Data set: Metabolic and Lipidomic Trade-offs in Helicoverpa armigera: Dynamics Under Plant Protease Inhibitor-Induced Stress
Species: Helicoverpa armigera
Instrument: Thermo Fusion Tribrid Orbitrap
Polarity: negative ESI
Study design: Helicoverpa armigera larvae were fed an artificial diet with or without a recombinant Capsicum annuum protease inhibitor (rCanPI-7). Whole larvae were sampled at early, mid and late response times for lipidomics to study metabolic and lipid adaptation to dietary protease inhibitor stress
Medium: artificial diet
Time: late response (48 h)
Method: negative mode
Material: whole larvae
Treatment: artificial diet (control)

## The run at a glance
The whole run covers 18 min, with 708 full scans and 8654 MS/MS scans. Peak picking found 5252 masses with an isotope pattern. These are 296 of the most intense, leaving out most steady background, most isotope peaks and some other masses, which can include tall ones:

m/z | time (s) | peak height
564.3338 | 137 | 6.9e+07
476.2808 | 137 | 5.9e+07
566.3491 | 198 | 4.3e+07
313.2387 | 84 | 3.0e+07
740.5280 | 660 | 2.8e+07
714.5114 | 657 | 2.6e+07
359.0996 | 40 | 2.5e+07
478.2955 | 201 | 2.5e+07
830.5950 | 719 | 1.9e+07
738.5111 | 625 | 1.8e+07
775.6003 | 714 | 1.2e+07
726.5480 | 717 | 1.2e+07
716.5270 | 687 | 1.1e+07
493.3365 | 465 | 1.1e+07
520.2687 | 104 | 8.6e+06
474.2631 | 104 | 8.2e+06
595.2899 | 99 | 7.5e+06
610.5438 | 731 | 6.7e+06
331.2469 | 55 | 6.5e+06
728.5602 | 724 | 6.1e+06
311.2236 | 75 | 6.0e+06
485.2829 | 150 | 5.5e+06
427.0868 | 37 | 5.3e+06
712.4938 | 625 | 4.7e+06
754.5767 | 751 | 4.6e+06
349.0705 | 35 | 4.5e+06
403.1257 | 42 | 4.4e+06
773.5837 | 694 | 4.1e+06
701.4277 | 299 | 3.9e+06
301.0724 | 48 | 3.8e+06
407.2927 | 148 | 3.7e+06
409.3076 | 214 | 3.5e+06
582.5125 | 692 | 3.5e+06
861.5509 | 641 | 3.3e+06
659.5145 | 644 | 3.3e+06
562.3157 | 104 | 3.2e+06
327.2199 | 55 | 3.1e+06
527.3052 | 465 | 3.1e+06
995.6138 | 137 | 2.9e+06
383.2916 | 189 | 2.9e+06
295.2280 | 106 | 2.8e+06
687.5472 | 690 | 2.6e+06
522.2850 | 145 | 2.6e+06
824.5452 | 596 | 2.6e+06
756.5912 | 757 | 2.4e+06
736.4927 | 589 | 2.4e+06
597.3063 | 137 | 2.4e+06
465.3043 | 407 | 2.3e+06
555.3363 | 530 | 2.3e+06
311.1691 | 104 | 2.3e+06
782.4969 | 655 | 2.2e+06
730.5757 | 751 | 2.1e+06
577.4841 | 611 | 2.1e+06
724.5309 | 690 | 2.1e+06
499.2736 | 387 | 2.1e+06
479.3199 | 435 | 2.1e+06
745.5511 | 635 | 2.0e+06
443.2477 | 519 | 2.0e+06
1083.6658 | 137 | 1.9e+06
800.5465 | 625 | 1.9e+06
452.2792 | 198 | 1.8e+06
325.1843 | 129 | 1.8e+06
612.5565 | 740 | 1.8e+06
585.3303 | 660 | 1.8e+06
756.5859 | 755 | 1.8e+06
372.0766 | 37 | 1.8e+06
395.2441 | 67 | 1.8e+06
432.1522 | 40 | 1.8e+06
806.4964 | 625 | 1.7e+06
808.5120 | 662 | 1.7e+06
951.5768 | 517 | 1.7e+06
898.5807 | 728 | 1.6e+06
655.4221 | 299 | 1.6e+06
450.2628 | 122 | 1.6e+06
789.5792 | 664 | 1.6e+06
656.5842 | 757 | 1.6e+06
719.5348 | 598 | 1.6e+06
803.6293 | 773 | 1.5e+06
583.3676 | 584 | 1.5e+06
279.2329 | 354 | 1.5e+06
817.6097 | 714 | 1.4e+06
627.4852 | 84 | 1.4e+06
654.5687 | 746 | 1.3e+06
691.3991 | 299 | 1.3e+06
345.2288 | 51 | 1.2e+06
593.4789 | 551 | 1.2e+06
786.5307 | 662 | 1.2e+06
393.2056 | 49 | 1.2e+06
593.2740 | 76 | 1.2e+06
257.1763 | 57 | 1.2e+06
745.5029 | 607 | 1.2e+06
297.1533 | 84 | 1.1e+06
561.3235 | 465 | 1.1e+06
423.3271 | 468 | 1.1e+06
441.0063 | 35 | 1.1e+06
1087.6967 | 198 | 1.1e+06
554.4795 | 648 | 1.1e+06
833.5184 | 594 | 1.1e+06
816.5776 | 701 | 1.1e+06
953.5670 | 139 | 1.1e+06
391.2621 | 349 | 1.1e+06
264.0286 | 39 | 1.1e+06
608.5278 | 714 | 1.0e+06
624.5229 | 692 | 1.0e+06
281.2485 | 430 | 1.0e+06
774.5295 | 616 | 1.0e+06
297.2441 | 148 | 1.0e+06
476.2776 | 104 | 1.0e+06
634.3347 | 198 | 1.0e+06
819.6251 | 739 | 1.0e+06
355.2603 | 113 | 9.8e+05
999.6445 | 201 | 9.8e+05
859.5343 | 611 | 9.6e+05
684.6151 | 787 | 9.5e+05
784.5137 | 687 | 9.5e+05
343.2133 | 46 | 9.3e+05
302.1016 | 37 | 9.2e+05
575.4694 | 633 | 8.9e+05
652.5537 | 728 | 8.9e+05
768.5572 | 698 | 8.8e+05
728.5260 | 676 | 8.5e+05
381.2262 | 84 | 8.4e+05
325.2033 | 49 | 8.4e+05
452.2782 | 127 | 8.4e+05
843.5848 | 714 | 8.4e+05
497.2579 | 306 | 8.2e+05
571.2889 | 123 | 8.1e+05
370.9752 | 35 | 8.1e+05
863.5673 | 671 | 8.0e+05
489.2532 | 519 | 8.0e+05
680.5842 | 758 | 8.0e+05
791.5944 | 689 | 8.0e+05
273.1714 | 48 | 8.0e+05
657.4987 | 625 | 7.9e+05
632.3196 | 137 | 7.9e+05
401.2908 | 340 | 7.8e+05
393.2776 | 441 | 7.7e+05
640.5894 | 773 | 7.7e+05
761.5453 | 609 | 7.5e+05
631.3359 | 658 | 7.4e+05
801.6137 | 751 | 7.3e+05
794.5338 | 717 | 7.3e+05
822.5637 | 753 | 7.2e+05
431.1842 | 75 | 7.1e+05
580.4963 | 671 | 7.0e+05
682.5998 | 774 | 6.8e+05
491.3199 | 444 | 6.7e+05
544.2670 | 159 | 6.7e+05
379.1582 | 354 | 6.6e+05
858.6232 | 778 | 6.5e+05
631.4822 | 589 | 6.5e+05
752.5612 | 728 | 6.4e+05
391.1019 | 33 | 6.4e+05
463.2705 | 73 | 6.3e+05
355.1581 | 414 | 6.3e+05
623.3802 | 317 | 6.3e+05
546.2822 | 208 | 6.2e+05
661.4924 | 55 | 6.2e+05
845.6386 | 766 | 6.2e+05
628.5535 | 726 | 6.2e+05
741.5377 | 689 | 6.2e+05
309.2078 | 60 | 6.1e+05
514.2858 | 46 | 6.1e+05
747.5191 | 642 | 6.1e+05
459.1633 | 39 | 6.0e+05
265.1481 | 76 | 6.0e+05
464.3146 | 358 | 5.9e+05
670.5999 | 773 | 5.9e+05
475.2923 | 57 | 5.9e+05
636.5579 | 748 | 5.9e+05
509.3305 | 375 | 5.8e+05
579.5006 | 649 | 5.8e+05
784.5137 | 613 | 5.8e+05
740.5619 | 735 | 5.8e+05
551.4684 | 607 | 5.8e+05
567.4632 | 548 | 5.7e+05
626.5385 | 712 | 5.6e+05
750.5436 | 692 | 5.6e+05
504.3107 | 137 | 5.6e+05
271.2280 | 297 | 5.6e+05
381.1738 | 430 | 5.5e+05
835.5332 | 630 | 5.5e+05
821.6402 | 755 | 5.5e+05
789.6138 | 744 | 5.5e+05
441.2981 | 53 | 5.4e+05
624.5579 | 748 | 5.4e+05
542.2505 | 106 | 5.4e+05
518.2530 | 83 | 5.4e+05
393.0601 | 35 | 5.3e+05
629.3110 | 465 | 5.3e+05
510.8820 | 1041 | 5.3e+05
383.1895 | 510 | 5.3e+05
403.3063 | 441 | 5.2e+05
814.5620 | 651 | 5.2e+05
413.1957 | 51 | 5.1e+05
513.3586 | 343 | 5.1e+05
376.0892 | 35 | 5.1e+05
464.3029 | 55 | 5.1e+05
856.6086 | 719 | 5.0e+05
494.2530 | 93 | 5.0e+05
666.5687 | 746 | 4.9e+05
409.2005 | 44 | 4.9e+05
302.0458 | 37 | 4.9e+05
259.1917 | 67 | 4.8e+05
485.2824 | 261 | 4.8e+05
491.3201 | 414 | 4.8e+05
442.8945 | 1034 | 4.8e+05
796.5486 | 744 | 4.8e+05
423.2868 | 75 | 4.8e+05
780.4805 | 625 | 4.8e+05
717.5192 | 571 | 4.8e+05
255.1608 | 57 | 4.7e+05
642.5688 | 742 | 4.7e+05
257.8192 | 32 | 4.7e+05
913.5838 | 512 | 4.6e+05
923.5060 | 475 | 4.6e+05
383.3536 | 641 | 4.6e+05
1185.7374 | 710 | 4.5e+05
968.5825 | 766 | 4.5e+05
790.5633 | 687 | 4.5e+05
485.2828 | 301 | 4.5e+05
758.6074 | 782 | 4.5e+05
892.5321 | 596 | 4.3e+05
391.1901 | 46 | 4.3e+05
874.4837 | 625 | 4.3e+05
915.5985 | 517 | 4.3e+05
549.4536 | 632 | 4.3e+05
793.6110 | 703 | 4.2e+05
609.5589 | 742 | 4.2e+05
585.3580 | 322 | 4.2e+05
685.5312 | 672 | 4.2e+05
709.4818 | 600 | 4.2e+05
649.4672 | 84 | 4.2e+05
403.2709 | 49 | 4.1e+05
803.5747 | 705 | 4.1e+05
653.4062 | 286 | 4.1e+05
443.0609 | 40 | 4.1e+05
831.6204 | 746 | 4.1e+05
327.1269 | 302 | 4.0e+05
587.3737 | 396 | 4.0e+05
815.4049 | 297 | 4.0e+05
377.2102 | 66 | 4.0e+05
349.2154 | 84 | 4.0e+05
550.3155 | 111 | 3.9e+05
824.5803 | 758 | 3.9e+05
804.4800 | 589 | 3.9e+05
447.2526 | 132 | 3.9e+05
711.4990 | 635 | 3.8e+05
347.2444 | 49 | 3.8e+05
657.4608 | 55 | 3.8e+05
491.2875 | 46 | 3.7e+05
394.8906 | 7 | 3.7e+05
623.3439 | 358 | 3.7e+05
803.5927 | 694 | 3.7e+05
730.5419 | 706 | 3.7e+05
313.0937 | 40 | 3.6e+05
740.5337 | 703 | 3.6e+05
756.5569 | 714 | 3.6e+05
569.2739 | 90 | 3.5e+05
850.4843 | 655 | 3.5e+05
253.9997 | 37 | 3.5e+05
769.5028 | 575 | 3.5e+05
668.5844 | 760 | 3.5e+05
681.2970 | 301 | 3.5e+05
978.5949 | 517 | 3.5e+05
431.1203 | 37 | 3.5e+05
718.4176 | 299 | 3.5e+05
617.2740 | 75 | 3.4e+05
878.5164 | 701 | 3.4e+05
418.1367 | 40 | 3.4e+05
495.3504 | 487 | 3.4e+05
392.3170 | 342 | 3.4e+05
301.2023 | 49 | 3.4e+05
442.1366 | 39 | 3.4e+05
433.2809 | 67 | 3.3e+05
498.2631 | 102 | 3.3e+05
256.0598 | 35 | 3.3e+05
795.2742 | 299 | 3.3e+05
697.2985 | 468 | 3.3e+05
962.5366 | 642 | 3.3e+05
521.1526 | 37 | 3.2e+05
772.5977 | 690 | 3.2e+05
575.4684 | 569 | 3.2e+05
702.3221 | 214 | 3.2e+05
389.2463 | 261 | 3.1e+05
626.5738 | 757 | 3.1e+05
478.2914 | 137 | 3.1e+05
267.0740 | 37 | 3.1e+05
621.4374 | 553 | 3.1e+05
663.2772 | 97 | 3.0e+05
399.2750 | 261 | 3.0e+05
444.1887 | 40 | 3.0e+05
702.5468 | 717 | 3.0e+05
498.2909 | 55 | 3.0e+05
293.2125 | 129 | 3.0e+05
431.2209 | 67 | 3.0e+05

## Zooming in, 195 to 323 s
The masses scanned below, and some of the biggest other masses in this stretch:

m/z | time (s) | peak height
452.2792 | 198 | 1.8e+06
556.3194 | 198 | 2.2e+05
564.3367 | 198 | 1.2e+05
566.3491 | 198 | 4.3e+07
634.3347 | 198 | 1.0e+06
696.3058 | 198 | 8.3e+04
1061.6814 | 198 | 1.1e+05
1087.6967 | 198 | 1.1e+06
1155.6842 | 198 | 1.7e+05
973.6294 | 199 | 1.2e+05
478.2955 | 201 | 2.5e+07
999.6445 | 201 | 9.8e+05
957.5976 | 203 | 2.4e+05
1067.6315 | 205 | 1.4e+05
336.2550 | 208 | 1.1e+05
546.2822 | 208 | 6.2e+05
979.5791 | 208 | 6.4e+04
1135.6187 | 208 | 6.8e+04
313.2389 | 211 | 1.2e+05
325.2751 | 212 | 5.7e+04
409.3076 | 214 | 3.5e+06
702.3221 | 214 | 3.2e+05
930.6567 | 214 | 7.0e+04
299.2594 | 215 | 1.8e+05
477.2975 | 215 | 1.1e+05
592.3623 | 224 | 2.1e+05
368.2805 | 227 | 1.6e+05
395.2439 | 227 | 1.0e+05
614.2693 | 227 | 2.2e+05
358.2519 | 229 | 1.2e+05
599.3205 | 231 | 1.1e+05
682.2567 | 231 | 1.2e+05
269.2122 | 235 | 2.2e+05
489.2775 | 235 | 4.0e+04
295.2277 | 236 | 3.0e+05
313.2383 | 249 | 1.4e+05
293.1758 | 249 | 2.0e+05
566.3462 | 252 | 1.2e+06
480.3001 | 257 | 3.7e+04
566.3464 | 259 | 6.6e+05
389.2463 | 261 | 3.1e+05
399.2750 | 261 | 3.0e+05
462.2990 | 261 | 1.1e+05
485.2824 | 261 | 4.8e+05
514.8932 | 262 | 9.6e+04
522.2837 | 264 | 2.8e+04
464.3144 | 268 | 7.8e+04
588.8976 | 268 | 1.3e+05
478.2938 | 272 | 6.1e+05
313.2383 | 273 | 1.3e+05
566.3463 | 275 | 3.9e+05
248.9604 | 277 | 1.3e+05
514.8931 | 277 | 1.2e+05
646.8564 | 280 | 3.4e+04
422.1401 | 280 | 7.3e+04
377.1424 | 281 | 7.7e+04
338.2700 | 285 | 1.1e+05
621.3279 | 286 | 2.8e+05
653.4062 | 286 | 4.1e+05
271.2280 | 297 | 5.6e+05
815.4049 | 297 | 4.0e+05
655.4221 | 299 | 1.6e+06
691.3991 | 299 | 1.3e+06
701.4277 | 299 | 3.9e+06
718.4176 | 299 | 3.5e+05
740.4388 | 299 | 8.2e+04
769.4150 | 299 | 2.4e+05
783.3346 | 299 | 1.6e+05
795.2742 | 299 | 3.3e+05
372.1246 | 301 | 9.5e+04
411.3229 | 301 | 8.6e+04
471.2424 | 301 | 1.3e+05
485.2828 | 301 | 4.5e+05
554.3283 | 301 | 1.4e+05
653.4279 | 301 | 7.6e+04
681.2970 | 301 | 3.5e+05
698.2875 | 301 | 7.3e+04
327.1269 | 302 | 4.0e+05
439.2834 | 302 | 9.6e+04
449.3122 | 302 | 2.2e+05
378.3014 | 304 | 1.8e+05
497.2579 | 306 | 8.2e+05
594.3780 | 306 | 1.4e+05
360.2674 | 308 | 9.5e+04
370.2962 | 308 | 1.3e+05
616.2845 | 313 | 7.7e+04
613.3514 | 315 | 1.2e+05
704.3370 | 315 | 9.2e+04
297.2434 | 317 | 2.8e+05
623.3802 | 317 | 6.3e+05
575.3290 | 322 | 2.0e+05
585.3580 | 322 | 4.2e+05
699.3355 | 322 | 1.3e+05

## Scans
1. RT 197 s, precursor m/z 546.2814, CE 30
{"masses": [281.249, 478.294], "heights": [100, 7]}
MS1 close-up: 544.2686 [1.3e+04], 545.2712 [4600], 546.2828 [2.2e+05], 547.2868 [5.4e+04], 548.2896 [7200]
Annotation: Tentatively the lipid LPE 18:1 (C23H46NO7P, [M-H+HCOONa]-). Another ion of the same compound would help confirm this.
Fragment ions:
  m/z 281.249 C18H33O2-

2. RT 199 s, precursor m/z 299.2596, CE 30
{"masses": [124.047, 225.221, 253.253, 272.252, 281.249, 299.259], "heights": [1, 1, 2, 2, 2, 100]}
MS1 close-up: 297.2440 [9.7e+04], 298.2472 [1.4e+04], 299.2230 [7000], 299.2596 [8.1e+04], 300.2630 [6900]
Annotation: The ion is C18H35O3-.

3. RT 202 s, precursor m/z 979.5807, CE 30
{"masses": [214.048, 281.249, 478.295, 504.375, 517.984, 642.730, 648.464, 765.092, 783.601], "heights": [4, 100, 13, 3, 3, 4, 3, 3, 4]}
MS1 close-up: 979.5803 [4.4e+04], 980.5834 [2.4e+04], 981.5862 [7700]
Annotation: Elutes with scan 1, and the two masses fit one molecule, C23H46NO7P, as [M-H+HCOONa]- there and [2M+Na-2H]- here. The ion is then C46H90N2NaO14P2-.
Fragment ions:
  m/z 281.249 C18H33O2-

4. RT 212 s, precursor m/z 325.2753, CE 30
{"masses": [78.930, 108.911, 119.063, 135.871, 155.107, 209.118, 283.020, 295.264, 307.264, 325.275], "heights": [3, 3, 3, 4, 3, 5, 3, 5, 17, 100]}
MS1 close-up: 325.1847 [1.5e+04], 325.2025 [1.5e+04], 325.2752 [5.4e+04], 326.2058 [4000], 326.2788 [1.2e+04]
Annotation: The ion is C20H37O3-.
Fragment ions:
  m/z 155.107 C9H15O2-
  m/z 295.264 C19H35O2- (CH2O lost)
  m/z 307.264 C20H35O2- (H2O lost)
  m/z 325.275 C20H37O3- precursor

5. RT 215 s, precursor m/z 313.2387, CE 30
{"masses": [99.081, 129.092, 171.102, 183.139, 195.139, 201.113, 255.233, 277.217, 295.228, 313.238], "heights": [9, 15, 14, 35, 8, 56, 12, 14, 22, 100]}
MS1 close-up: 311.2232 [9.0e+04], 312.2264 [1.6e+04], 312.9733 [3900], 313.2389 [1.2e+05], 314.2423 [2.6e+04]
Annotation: Likely formula C18H34O4 ([M-H]-, ion C18H33O4-). Likely class: Fatty Acyls.
Fragment ions:
  m/z 99.081 C6H11O-
  m/z 129.092 C7H13O2-
  m/z 171.102 C9H15O3-
  m/z 183.139 C11H19O2-
  m/z 195.139 C12H19O2-
  m/z 201.113 C10H17O4-
  m/z 255.233 C16H31O2- (C2H2O2 lost)
  m/z 277.217 C18H29O2- (2 H2O lost)
  m/z 295.228 C18H31O3- (H2O lost)
  m/z 313.238 C18H33O4- precursor

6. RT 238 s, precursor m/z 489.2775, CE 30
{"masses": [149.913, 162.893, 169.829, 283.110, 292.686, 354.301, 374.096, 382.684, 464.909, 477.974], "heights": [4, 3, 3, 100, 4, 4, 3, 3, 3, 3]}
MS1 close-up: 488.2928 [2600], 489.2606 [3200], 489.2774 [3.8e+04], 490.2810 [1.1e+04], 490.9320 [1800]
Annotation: Ranked ion formulas (unconfirmed): C30H37N2O4- 0.09. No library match.

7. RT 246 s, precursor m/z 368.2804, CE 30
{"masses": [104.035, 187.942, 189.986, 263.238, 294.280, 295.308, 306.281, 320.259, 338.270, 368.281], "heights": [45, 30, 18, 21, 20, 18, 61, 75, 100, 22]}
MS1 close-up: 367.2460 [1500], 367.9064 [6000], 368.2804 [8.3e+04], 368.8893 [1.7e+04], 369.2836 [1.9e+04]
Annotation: Likely formula C21H39NO4 ([M-H]-, ion C21H38NO4-). Likely class: Carboxylic acids and derivatives.
Fragment ions:
  m/z 104.035 C3H6NO3-
  m/z 263.238 C18H31O-
  m/z 294.280 C19H36NO- (C2H2O3 lost)
  m/z 306.281 C20H36NO- (CH2O3 lost)
  m/z 320.259 C20H34NO2- (CH4O2 lost)
  m/z 338.270 C20H36NO3- (CH2O lost)
  m/z 368.281 C21H38NO4- precursor

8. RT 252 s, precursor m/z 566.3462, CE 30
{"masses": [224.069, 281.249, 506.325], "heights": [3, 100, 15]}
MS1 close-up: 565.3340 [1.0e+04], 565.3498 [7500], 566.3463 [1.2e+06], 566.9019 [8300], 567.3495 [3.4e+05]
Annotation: Likely formula C26H52NO7P ([M+HCOO]-, ion C27H53NO9P-). Likely class: Glycerophospholipids.
Fragment ions:
  m/z 281.249 C18H33O2-
  m/z 506.325 C25H49NO7P- (C2H4O2 lost)

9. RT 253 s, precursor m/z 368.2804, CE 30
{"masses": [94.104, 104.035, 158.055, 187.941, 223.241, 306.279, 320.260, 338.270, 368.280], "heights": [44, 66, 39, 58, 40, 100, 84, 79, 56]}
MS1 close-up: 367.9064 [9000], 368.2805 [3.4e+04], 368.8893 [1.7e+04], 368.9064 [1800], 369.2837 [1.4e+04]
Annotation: Likely formula C21H39NO4 ([M-H]-, ion C21H38NO4-). Likely class: Carboxylic acids and derivatives.
Fragment ions:
  m/z 104.035 C3H6NO3-
  m/z 306.279 C20H36NO- (CH2O3 lost)
  m/z 320.260 C20H34NO2- (CH4O2 lost)
  m/z 338.270 C20H36NO3- (CH2O lost)
  m/z 368.280 C21H38NO4- precursor

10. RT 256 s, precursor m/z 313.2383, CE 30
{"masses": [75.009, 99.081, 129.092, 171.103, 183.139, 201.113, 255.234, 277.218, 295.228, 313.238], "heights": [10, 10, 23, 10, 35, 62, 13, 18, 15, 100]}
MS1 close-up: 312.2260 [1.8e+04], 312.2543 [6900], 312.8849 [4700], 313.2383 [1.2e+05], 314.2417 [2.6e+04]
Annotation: Likely formula C18H34O4 ([M-H]-, ion C18H33O4-). Likely class: Fatty Acyls.
Fragment ions:
  m/z 75.009 C2H3O3-
  m/z 99.081 C6H11O-
  m/z 129.092 C7H13O2-
  m/z 171.103 C9H15O3-
  m/z 183.139 C11H19O2-
  m/z 201.113 C10H17O4-
  m/z 255.234 C16H31O2- (C2H2O2 lost)
  m/z 277.218 C18H29O2- (2 H2O lost)
  m/z 295.228 C18H31O3- (H2O lost)
  m/z 313.238 C18H33O4- precursor

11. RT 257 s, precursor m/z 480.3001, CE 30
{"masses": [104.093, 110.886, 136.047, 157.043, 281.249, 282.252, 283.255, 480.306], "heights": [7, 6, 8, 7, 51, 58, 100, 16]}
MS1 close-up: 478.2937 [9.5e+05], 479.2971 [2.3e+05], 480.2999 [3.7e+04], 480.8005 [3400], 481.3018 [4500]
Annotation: Likely the lipid LPE 18:1 (C23H46NO7P, [M-H]-). The selected precursor is its M+2 isotope peak.

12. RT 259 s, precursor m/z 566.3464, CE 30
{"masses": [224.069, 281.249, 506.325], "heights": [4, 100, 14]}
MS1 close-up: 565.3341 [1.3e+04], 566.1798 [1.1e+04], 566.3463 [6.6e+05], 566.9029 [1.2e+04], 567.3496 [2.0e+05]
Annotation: Likely formula C26H52NO7P ([M+HCOO]-, ion C27H53NO9P-). Likely class: Glycerophospholipids.
Fragment ions:
  m/z 281.249 C18H33O2-
  m/z 506.325 C25H49NO7P- (C2H4O2 lost)

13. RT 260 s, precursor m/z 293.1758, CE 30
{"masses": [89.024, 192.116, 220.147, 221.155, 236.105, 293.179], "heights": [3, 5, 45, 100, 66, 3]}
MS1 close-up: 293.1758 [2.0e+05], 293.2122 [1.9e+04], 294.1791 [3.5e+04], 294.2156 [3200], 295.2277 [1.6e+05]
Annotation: Precursor ion composition C17H25O4-; no structure assigned.
Fragment ions:
  m/z 220.147 C14H20O2-•
  m/z 221.155 C14H21O2- (C3H4O2 lost)
  m/z 236.105 C13H16O4-•

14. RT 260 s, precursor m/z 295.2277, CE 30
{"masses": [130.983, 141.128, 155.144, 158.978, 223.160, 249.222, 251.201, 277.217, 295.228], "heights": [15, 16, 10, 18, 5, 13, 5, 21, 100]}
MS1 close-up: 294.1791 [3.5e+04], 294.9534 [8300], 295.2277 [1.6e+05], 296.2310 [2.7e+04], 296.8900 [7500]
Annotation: The ion is C18H31O3-. Likely class: Fatty Acyls.
Fragment ions:
  m/z 141.128 C9H17O-
  m/z 155.144 C10H19O-
  m/z 249.222 C17H29O- (CH2O2 lost)
  m/z 251.201 C16H27O2- (C2H4O lost)
  m/z 277.217 C18H29O2- (H2O lost)
  m/z 295.228 C18H31O3- precursor

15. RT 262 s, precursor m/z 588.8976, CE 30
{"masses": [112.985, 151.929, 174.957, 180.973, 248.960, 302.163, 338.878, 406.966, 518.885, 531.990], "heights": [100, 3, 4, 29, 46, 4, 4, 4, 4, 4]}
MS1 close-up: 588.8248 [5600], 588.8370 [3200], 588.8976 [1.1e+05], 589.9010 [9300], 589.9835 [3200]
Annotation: Reads as inorganic or metal-containing ion.

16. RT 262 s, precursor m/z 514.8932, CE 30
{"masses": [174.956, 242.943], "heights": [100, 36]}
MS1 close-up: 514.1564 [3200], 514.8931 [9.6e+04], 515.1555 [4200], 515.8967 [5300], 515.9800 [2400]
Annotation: Reads as inorganic or metal-containing ion. A better scan would help confirm this.

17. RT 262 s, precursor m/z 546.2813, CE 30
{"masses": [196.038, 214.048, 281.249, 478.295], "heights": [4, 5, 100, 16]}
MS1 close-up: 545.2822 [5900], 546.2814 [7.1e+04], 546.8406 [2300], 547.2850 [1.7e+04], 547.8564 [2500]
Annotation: Likely the lipid LPE 18:1 (C23H46NO7P, [M-H+HCOONa]-). Another ion of the same compound would help confirm this.
Fragment ions:
  m/z 281.249 C18H33O2-
  m/z 478.295 C23H45NO7P- (CHNaO2 lost)

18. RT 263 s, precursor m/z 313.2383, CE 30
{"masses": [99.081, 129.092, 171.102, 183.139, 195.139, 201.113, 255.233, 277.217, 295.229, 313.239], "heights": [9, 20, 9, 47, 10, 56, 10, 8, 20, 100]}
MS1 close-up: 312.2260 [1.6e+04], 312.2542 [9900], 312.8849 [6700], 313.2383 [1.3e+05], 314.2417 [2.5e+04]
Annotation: The ion is C18H33O4-. Likely class: Fatty Acyls.
Fragment ions:
  m/z 99.081 C6H11O-
  m/z 129.092 C7H13O2-
  m/z 171.102 C9H15O3-
  m/z 183.139 C11H19O2-
  m/z 195.139 C12H19O2-
  m/z 201.113 C10H17O4-
  m/z 255.233 C16H31O2- (C2H2O2 lost)
  m/z 277.217 C18H29O2- (2 H2O lost)
  m/z 295.229 C18H31O3- (H2O lost)
  m/z 313.239 C18H33O4- precursor

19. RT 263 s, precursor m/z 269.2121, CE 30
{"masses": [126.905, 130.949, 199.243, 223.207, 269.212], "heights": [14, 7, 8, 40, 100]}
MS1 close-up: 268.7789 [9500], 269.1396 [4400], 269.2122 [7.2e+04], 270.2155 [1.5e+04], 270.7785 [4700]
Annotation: The ion is C16H29O3-.
Fragment ions:
  m/z 223.207 C15H27O- (CH2O2 lost)
  m/z 269.212 C16H29O3- precursor

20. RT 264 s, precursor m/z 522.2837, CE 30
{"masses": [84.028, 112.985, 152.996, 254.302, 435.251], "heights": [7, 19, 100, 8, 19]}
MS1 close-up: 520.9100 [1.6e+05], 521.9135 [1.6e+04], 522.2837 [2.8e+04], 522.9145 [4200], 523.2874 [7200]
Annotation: The ion is C24H45NO9P-. Likely class: Glycerophospholipids.
Fragment ions:
  m/z 152.996 C3H6O5P-
  m/z 435.251 C21H40O7P- (C3H5NO2 lost)

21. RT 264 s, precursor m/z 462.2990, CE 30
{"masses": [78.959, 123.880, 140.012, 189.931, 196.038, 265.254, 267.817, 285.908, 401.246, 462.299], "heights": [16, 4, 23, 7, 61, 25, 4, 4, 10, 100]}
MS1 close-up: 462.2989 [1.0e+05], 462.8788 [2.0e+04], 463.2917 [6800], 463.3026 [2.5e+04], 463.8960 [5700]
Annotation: The ion is C23H45NO6P-. Likely class: Glycerophospholipids.
Fragment ions:
  m/z 78.959 O3P-
  m/z 140.012 C2H7NO4P-
  m/z 196.038 C5H11NO5P-
  m/z 265.254 C18H33O-
  m/z 401.246 C21H38O5P- (C2H7NO lost)
  m/z 462.299 C23H45NO6P- precursor

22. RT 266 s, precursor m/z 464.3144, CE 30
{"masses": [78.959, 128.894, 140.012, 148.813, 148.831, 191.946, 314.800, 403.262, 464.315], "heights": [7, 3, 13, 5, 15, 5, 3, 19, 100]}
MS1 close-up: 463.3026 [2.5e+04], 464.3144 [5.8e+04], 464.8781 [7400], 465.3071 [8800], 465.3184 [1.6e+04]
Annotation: Tentative composition C23H47NO6P-.

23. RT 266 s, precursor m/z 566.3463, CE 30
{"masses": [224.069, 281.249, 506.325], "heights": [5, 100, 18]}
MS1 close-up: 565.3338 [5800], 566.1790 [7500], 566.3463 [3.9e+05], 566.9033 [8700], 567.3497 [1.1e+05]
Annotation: Likely formula C26H52NO7P ([M+HCOO]-, ion C27H53NO9P-). Likely class: Glycerophospholipids.
Fragment ions:
  m/z 224.069 C7H15NO5P-
  m/z 281.249 C18H33O2-
  m/z 506.325 C25H49NO7P- (C2H4O2 lost)

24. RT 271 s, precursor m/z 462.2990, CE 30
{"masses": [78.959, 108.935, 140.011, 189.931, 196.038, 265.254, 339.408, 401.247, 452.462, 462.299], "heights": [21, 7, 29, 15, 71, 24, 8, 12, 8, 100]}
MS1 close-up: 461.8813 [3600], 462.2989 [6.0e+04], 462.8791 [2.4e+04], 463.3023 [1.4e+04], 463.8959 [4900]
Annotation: The ion is C23H45NO6P-. Likely class: Glycerophospholipids.
Fragment ions:
  m/z 78.959 O3P-
  m/z 140.011 C2H7NO4P-
  m/z 196.038 C5H11NO5P-
  m/z 265.254 C18H33O-
  m/z 401.247 C21H38O5P- (C2H7NO lost)
  m/z 462.299 C23H45NO6P- precursor

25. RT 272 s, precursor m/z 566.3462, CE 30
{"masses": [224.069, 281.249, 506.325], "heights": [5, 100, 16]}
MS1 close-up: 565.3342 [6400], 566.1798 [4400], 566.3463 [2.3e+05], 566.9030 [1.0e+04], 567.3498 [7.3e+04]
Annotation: Lipid: LPC 18:1 (C26H52NO7P, [M+HCOO]-).
Fragment ions:
  m/z 224.069 C7H15NO5P-
  m/z 281.249 C18H33O2-
  m/z 506.325 C25H49NO7P- (C2H4O2 lost)

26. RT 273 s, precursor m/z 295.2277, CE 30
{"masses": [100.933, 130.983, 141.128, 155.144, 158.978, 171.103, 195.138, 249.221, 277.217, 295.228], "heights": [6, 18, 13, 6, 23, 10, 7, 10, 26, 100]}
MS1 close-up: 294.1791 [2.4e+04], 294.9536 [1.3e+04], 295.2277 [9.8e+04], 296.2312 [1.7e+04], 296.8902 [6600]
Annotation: The ion is C18H31O3-. Likely class: Fatty Acyls.
Fragment ions:
  m/z 141.128 C9H17O-
  m/z 155.144 C10H19O-
  m/z 171.103 C9H15O3-
  m/z 195.138 C12H19O2-
  m/z 249.221 C17H29O- (CH2O2 lost)
  m/z 277.217 C18H29O2- (H2O lost)
  m/z 295.228 C18H31O3- precursor

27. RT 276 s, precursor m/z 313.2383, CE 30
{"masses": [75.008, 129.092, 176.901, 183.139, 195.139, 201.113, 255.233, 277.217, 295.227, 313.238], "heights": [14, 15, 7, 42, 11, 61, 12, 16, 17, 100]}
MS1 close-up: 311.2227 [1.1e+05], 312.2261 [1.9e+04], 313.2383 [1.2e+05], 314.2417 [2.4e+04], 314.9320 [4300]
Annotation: Likely formula C18H34O4 ([M-H]-, ion C18H33O4-). Likely class: Fatty Acyls.
Fragment ions:
  m/z 75.008 C2H3O3-
  m/z 129.092 C7H13O2-
  m/z 183.139 C11H19O2-
  m/z 195.139 C12H19O2-
  m/z 201.113 C10H17O4-
  m/z 255.233 C16H31O2- (C2H2O2 lost)
  m/z 277.217 C18H29O2- (2 H2O lost)
  m/z 295.227 C18H31O3- (H2O lost)
  m/z 313.238 C18H33O4- precursor

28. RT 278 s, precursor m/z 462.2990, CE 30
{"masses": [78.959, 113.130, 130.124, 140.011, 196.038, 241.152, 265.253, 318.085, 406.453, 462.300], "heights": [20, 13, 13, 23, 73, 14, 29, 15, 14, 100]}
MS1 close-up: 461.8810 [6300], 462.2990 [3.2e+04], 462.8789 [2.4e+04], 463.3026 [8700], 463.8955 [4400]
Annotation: The ion is C23H45NO6P-. Likely class: Glycerophospholipids.
Fragment ions:
  m/z 78.959 O3P-
  m/z 130.124 C7H16NO-
  m/z 140.011 C2H7NO4P-
  m/z 196.038 C5H11NO5P-
  m/z 265.253 C18H33O-
  m/z 462.300 C23H45NO6P- precursor

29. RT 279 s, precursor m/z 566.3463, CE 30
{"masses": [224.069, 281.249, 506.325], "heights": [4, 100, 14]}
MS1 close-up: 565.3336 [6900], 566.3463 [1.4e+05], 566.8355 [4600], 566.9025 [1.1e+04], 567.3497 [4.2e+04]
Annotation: lysophosphatidylcholine; LPC 18:1; C26H52NO7P; [M+HCOO]-.
Fragment ions:
  m/z 224.069 C7H15NO5P-
  m/z 281.249 C18H33O2-
  m/z 506.325 C25H49NO7P- (C2H4O2 lost)

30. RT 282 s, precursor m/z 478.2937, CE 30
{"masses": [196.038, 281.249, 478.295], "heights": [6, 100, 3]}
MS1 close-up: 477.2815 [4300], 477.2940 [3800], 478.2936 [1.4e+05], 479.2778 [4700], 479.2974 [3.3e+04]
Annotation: LPE 18:1, C23H46NO7P, [M-H]-; lysophosphatidylethanolamine by its class-specific fragments.
Fragment ions:
  m/z 196.038 C5H11NO5P-
  m/z 281.249 C18H33O2-
  m/z 478.295 C23H45NO7P- precursor

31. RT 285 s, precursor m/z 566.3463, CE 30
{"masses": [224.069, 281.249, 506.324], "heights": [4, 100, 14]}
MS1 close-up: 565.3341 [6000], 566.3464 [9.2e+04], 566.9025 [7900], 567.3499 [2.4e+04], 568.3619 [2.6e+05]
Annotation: lysophosphatidylcholine; LPC 18:1; C26H52NO7P; [M+HCOO]-.
Fragment ions:
  m/z 224.069 C7H15NO5P-
  m/z 281.249 C18H33O2-
  m/z 506.324 C25H49NO7P- (C2H4O2 lost)

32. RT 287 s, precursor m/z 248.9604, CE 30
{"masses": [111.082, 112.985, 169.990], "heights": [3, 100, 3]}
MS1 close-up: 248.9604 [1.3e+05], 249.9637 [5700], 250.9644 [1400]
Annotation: Reads as inorganic or metal-containing ion.

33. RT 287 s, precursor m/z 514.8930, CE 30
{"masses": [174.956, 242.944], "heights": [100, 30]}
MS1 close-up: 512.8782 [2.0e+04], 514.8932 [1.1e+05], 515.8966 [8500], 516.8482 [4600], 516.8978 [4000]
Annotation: Reads as inorganic or metal-containing ion.

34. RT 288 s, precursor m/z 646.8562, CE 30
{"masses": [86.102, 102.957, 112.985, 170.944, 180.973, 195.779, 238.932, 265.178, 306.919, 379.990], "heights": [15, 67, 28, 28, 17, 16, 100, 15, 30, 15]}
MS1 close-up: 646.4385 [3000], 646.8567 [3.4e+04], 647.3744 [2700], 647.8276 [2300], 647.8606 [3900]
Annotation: Reads as inorganic or metal-containing ion.

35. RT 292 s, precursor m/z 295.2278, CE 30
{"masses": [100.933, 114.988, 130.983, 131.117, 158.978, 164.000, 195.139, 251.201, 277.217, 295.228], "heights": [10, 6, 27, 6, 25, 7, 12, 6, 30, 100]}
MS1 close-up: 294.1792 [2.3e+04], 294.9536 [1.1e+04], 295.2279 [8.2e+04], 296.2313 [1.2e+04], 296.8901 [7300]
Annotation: The ion is C18H31O3-.

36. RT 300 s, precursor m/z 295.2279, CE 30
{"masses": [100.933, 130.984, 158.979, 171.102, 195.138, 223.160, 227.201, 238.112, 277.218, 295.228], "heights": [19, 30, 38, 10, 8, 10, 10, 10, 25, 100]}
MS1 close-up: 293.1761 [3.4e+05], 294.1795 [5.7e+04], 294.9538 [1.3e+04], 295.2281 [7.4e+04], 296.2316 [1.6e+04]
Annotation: The ion is C18H31O3-.

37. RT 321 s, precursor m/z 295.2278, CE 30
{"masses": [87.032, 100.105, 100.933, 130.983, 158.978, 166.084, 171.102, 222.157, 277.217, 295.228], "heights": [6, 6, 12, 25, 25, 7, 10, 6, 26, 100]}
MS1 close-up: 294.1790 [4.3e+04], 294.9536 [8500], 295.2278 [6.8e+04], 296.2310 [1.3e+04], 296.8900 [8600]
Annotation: The ion is C18H31O3-. May be an in-source fragment.

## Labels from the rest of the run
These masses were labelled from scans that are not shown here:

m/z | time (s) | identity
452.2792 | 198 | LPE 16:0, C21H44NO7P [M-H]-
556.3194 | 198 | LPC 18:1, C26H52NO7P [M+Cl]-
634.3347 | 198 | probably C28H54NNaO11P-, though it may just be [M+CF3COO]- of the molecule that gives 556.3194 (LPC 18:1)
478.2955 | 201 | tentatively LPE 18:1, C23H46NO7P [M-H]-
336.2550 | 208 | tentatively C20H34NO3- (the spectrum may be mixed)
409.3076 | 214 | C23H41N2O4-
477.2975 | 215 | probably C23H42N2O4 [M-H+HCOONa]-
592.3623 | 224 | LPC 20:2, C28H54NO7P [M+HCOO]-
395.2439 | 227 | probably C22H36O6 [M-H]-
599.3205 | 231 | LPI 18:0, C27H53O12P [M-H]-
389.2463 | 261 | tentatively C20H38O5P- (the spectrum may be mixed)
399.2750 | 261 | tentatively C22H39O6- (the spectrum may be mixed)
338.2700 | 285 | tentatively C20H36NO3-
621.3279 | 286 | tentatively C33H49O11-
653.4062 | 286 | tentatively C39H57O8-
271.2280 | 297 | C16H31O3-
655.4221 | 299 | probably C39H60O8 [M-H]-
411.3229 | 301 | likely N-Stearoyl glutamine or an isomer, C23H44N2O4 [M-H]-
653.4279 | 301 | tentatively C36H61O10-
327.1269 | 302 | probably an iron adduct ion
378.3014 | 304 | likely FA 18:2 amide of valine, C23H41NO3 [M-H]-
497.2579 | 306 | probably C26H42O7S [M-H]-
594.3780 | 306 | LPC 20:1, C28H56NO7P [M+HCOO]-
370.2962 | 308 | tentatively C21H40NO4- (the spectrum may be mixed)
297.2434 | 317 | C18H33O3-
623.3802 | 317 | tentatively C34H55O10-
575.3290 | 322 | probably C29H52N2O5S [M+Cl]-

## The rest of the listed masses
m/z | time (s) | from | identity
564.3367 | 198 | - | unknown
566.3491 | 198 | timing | probably [M+HCOO]- of the molecule that gives 556.3194 (LPC 18:1)
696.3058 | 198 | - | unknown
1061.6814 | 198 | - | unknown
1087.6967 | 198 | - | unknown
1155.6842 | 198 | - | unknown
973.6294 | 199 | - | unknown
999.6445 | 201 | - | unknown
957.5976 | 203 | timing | probably [2M-H]- of the molecule that gives 546.2822 (likely LPE 18:1)
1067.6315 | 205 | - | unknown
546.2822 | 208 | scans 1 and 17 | likely LPE 18:1, C23H46NO7P [M-H+HCOONa]-
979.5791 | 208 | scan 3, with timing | probably [2M+Na-2H]- of the molecule that gives 546.2822 (likely LPE 18:1)
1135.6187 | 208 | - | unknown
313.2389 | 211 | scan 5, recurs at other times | probably C18H34O4 [M-H]- (perhaps background, or a peak's tail)
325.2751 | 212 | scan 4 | C20H37O3-
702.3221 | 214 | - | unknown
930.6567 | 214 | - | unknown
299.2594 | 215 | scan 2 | probably C18H35O3-
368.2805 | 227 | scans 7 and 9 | probably C21H39NO4 [M-H]-
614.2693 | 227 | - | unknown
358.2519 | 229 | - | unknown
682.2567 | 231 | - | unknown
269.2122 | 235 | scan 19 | C16H29O3-
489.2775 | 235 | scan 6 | unknown
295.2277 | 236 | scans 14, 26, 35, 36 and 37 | C18H31O3-
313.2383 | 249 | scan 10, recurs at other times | probably C18H34O4 [M-H]- (perhaps background, or a peak's tail)
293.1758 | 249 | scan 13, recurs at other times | C17H25O4- (perhaps background, or a peak's tail)
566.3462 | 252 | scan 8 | probably C26H52NO7P [M+HCOO]-
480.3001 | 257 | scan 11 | perhaps an isotope peak of C23H45NO7P-
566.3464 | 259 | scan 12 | probably C26H52NO7P [M+HCOO]-
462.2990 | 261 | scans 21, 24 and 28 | C23H45NO6P-
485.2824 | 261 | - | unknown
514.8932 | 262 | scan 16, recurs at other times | probably an inorganic or metal-containing ion (perhaps background, or a peak's tail)
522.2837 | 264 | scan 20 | C24H45NO9P-
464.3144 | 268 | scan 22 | tentatively C23H47NO6P-
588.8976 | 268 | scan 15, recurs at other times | probably an inorganic or metal-containing ion (perhaps background, or a peak's tail)
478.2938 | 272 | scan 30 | LPE 18:1, C23H46NO7P [M-H]-
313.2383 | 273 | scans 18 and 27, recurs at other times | probably C18H34O4 [M-H]- (perhaps background, or a peak's tail)
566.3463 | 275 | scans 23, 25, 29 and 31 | LPC 18:1, C26H52NO7P [M+HCOO]-
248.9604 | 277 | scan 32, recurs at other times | probably an inorganic or metal-containing ion (perhaps background, or a peak's tail)
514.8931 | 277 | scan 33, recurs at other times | probably an inorganic or metal-containing ion (perhaps background, or a peak's tail)
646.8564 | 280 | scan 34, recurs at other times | probably an inorganic or metal-containing ion (perhaps background, or a peak's tail)
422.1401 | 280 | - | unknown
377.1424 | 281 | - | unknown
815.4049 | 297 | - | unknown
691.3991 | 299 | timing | probably [M+Cl]- of the molecule that gives 655.4221 (C39H60O8)
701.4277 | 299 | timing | probably [M+HCOO]- of the molecule that gives 655.4221 (C39H60O8)
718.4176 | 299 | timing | probably [M+NO3]- of the molecule that gives 655.4221 (C39H60O8)
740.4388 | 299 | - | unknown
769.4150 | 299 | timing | probably [M+CF3COO]- of the molecule that gives 655.4221 (C39H60O8)
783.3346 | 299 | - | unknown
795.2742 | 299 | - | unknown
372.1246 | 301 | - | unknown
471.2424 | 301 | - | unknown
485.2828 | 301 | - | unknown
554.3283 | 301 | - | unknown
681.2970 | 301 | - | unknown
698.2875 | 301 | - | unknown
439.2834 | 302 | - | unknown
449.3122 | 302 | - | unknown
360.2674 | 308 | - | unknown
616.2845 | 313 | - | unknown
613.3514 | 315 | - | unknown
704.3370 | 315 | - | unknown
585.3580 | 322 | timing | probably [M+HCOO]- of the molecule that gives 575.3290 (C29H52N2O5S)
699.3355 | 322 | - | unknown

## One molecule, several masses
- At 198 s, 2 masses probably come from one molecule, LPC 18:1 (C26H52NO7P): 556.3194 [M+Cl]- and 566.3491 [M+HCOO]-.
- At 208 s, 3 masses probably come from one molecule, likely LPE 18:1 (C23H46NO7P): 546.2822 [M-H+HCOONa]-, 957.5976 [2M-H]- and 979.5791 [2M+Na-2H]-.
- At 299 s, 5 masses probably come from one molecule, C39H60O8: 655.4221 [M-H]-, 701.4277 [M+HCOO]-, 691.3991 [M+Cl]-, 718.4176 [M+NO3]- and 769.4150 [M+CF3COO]-.
- At 322 s, 2 masses probably come from one molecule, C29H52N2O5S: 575.3290 [M+Cl]- and 585.3580 [M+HCOO]-.